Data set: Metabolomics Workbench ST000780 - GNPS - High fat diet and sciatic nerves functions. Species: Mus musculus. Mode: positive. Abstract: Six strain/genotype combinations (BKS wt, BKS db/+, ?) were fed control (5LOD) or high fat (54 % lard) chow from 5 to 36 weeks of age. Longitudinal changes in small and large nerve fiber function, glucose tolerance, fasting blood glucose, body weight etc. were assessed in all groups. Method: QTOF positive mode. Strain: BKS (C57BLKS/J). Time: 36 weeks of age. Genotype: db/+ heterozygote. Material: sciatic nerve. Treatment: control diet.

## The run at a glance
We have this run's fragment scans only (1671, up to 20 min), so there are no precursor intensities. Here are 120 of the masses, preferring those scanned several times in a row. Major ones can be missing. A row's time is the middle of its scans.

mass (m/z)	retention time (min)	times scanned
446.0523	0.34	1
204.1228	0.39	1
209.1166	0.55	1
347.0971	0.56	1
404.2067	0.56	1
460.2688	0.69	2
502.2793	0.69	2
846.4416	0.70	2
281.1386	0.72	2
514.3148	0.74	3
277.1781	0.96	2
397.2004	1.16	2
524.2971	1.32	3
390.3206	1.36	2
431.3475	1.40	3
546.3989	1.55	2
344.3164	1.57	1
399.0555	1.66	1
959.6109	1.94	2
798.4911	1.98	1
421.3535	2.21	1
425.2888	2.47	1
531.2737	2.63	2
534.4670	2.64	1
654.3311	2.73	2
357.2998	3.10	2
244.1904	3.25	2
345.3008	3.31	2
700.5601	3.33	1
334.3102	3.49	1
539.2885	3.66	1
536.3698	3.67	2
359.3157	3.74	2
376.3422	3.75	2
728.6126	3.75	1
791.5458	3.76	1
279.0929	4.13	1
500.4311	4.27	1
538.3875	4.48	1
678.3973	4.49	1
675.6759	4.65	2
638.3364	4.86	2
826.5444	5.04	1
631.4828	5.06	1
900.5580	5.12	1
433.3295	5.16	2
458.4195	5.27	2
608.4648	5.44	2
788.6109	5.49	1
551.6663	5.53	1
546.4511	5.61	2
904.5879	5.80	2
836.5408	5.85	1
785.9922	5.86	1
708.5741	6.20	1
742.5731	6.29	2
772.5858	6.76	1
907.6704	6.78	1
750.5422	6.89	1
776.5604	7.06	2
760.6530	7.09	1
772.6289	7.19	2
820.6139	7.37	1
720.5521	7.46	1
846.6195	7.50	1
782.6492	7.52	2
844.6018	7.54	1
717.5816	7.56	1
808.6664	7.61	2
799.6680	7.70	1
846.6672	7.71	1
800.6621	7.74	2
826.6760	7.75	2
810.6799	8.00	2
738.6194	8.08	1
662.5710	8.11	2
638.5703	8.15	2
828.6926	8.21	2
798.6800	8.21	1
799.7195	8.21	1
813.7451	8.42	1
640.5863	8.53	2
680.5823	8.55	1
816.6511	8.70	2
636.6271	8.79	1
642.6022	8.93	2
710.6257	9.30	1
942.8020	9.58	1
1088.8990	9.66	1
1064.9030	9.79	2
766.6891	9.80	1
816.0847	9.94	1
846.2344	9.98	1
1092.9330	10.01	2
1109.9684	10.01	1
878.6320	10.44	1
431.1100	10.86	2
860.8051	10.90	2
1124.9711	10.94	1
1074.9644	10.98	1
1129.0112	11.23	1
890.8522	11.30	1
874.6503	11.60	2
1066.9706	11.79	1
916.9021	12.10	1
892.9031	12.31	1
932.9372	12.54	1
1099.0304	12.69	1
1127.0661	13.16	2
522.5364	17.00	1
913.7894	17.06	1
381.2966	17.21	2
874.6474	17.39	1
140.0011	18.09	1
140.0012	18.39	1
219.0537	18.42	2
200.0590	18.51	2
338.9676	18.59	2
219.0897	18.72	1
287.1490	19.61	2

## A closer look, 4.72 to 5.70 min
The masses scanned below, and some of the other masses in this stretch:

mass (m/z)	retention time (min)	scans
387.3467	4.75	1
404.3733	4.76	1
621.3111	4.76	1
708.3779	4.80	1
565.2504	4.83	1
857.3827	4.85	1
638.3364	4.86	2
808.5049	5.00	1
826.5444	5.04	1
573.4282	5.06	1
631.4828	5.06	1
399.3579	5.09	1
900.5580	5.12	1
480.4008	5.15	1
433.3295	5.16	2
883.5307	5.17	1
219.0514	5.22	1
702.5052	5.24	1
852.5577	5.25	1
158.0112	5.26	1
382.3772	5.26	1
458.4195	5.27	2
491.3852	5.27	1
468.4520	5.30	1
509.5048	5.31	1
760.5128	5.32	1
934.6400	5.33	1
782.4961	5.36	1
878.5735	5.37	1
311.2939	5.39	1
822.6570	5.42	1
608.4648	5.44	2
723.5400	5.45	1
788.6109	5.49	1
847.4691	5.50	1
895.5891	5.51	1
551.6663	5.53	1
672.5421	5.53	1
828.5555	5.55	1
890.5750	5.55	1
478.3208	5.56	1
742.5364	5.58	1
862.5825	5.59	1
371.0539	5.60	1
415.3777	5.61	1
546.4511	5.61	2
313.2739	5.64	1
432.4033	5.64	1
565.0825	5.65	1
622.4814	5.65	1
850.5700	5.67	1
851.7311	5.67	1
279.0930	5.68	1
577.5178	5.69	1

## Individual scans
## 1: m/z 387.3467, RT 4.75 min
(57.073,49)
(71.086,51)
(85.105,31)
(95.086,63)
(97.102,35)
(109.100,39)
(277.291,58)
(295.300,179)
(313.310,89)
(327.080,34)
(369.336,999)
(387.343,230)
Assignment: Composition C23H47O4+; not identified further. Likely class: Glycerolipids.
Annotated peaks:
  71.086 = C5H11+
  95.086 = C7H11+
  277.291 = C20H37+
  295.300 = C20H39O+ (loss of C3H8O3)
  313.310 = C20H41O2+ (loss of C3H6O2)
  369.336 = C23H45O3+ (loss of H2O)
  387.343 = precursor

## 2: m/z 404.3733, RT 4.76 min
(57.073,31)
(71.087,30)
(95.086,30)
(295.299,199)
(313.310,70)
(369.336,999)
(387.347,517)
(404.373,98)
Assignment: Tentatively the lipid MG 20:0 (C23H46O4, [M+NH4]+).
Annotated peaks:
  295.299 = C20H39O+
  313.310 = C20H41O2+ (loss of C3H9NO2)
  369.336 = C23H45O3+ (loss of H2O + NH3)
  387.347 = C23H47O4+ (loss of NH3)
  404.373 = precursor

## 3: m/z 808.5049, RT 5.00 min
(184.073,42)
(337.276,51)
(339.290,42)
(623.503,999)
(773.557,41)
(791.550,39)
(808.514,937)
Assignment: Composition C44H75NO10P+; not identified further.

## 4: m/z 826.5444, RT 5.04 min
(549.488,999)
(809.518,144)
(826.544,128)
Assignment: Lipid PI 32:1 (C41H77O13P, [M+NH4]+); chains and positions are not fixed.
Annotated peaks:
  549.488 = C35H65O4+
  809.518 = C41H78O13P+ (loss of NH3)
  826.544 = precursor

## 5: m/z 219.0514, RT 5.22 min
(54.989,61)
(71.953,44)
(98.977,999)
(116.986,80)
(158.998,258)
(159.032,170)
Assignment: Likely metal adduct ion.

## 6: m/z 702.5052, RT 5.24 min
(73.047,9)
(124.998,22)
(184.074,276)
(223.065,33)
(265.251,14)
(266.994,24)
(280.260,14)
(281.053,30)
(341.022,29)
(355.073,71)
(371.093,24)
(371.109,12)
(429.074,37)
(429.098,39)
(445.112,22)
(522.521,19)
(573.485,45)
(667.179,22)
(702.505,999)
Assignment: Level 3: PC 30:2 | C38H72NO8P | [M+H]+.
Annotated peaks:
  184.074 = C5H15NO4P+
  223.065 = C14H9NO2+•
  265.251 = C18H33O+
  702.505 = precursor

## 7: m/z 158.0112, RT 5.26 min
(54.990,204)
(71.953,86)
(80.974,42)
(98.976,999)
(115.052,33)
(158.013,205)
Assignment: Likely inorganic or metal-containing ion.

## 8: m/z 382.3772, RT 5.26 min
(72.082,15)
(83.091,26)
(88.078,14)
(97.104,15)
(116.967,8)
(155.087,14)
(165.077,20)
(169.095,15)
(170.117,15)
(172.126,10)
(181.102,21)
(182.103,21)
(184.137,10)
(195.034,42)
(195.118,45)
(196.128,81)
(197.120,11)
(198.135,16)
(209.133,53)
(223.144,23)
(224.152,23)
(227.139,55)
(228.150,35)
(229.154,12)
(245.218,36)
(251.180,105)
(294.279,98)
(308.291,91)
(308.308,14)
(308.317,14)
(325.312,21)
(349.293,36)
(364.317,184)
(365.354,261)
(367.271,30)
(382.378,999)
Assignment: Mass differences fit NH3 to 365.354. Fragments with one fitting formula: 155.087 C12H11+. Formula: undetermined. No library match.

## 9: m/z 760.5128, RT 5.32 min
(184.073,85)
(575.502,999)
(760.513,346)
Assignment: Composition C40H75NO10P+; not identified further. Likely class: Glycerophospholipids.
Annotated peaks:
  184.073 = C5H15NO4P+
  575.502 = C37H67O4+
  760.513 = precursor

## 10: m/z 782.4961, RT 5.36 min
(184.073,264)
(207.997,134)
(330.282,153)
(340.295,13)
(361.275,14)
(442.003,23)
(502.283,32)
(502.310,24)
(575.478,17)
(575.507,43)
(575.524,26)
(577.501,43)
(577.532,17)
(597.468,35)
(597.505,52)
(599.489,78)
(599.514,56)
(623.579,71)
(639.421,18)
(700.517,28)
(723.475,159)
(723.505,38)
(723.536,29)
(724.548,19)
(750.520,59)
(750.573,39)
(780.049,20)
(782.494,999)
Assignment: Composition C40H74NNaO10P+; not identified further. Likely class: Glycerophospholipids. Another ion of the same compound would help confirm this.
Annotated peaks:
  207.997 = C3H8NNaO6P+
  361.275 = C23H37O3+
  502.310 = C27H46NNaO4P+
  575.507 = C37H67O4+
  575.524 = C34H71O6+
  700.517 = C40H71NNaO7+ (loss of H3O3P)
  782.494 = precursor

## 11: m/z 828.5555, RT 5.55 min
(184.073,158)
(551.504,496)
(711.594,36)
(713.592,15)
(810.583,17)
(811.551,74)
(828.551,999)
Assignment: Level 4: C41H83NO13P+.
Annotated peaks:
  184.073 = C5H15NO4P+
  551.504 = C35H67O4+

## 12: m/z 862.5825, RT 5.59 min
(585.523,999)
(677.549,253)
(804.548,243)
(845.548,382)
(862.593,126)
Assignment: Likely the lipid PI O-36:4 (C45H81O12P, [M+NH4]+). A better scan would help confirm this.
Annotated peaks:
  585.523 = C39H69O3+
  677.549 = C38H78O7P+
  804.548 = C43H81O11P+•

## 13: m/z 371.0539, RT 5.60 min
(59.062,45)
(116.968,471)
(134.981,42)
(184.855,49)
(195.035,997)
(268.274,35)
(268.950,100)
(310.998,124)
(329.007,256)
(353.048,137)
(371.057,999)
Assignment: Likely metal adduct ion.

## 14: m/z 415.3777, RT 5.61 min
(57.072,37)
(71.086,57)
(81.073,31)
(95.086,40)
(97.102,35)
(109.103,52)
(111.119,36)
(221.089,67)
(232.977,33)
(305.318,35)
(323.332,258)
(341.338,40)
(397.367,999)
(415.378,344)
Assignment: Tentatively the lipid MG 22:0 (C25H50O4, [M+H]+). A better scan would help confirm this.
Annotated peaks:
  71.086 = C5H11+
  95.086 = C7H11+
  323.332 = C22H43O+ (loss of C3H8O3)
  397.367 = C25H49O3+ (loss of H2O)
  415.378 = precursor

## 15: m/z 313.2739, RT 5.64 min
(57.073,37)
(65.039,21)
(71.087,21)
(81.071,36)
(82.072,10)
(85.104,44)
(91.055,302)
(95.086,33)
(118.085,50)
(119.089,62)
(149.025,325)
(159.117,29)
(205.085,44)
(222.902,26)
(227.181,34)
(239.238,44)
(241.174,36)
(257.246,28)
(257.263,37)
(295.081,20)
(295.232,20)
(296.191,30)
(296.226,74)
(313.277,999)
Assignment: Fragments with one fitting formula: 95.086 C7H11+, 91.055 C7H7+, 81.071 C6H9+, 71.087 C5H11+, 65.039 C5H5+. Formula: undetermined. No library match.

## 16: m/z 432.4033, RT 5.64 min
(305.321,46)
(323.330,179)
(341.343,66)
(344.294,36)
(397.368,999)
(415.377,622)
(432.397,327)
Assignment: Comes out with scan 14, and together they fit one molecule, C25H50O4, as [M+H]+ there and [M+NH4]+ here. Tentatively the lipid MG 22:0 (C25H50O4, [M+NH4]+).
Annotated peaks:
  305.321 = C22H41+
  323.330 = C22H43O+
  341.343 = C22H45O2+ (loss of C3H9NO2)
  397.368 = C25H49O3+ (loss of H2O + NH3)
  415.377 = C25H51O4+ (loss of NH3)

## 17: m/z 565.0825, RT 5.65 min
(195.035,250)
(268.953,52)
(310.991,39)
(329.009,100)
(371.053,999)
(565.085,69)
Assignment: Tentative formulas, best first: C16H27N2O16P2+ 0.22. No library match.

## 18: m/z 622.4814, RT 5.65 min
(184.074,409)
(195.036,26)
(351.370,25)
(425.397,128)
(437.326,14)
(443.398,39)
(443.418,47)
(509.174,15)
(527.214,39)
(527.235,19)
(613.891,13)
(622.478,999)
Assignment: Tentatively the lipid PC O-25:0 (C33H68NO7P, [M+H]+). A better scan would help confirm this.
Annotated peaks:
  184.074 = C5H15NO4P+
  425.397 = C27H53O3+
  622.478 = precursor

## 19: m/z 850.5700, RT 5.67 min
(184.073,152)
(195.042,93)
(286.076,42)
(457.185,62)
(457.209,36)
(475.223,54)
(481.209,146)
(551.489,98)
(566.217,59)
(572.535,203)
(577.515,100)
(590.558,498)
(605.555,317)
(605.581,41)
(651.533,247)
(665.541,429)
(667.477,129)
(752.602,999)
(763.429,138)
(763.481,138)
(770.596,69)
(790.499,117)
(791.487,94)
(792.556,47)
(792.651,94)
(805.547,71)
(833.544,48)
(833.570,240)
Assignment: Likely the lipid SHexCer 38:2;O3 (C44H83NO12S, [M+H]+).
Annotated peaks:
  286.076 = C12H16NO5S+
  475.223 = C19H39O11S+
  481.209 = C21H37O10S+
  551.489 = C35H67O2S+
  651.533 = C43H71O4+
  667.477 = C38H67O9+
  752.602 = C44H82NO8+ (loss of H2O4S)
  805.547 = C43H81O11S+ (loss of CH3NO)
  833.544 = C44H81O12S+ (loss of NH3)
  833.570 = C44H83NO11S+•

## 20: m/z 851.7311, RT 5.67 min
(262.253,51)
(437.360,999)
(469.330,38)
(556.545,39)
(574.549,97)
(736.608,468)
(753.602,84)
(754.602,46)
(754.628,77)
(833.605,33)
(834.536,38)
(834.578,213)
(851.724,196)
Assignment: Elutes with scan 14, and the two masses fit one molecule, C25H50O4, as [M+H]+ there and [2M+Na]+ here. Tentatively the lipid MG 22:0 (C25H50O4, [2M+Na]+). Another ion of the same compound would help confirm this.
Annotated peaks:
  437.360 = C25H50NaO4+
  851.724 = precursor

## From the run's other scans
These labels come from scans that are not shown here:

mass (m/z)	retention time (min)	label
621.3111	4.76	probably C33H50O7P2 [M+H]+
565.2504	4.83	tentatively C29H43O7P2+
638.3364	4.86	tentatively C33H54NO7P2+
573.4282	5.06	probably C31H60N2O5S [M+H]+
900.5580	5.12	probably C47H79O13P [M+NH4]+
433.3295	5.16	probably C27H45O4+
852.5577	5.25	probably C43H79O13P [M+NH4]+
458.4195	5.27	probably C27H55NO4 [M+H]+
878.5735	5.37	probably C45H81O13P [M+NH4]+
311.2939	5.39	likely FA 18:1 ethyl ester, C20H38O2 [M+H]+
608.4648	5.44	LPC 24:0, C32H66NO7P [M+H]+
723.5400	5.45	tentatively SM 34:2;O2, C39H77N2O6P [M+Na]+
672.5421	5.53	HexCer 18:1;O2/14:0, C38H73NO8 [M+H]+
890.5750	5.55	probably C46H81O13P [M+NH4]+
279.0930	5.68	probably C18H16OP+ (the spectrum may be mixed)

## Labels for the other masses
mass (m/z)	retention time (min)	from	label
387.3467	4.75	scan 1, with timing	probably [M+H]+ of the molecule that gives 404.3733 (tentatively MG 20:0)
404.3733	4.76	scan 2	tentatively MG 20:0, C23H46O4 [M+NH4]+
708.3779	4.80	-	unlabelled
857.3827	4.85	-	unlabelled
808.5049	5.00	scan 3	probably C44H75NO10P+
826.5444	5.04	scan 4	PI 32:1, C41H77O13P [M+NH4]+
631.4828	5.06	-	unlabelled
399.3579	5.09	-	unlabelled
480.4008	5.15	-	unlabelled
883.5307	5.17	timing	probably [M+H]+ of the molecule that gives 900.5580 (C47H79O13P)
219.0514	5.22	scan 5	probably a metal adduct ion
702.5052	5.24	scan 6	PC 30:2, C38H72NO8P [M+H]+
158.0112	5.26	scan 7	probably an inorganic or metal-containing ion
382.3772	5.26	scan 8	unlabelled
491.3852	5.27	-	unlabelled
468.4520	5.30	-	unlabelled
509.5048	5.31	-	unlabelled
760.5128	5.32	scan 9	C40H75NO10P+
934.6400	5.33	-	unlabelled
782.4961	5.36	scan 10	probably C40H74NNaO10P+
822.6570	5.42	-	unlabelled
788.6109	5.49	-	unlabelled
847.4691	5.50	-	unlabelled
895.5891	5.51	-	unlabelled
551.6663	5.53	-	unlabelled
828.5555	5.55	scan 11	C41H83NO13P+
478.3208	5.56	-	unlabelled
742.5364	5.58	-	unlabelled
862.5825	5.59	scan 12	likely PI O-36:4, C45H81O12P [M+NH4]+
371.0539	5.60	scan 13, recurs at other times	probably a metal adduct ion (perhaps background, or a peak's tail)
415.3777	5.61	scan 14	tentatively MG 22:0, C25H50O4 [M+H]+
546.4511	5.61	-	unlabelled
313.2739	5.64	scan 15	unlabelled
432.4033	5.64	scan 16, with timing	probably [M+NH4]+ of the molecule that gives 415.3777 (tentatively MG 22:0)
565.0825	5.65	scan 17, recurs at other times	unlabelled (perhaps background, or a peak's tail)
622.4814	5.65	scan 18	tentatively PC O-25:0, C33H68NO7P [M+H]+
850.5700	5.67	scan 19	likely SHexCer 38:2;O3, C44H83NO12S [M+H]+
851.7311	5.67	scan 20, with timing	probably [2M+Na]+ of the molecule that gives 415.3777 (tentatively MG 22:0)
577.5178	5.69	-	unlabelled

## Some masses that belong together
- At 4.76 min, 2 masses probably come from one molecule, tentatively MG 20:0 (C23H46O4): 404.3733 [M+NH4]+ and 387.3467 [M+H]+.
- At 5.12 min, 2 masses probably come from one molecule, C47H79O13P: 900.5580 [M+NH4]+ and 883.5307 [M+H]+.
- At 5.61 min, 3 masses probably come from one molecule, tentatively MG 22:0 (C25H50O4): 415.3777 [M+H]+, 432.4033 [M+NH4]+ and 851.7311 [2M+Na]+.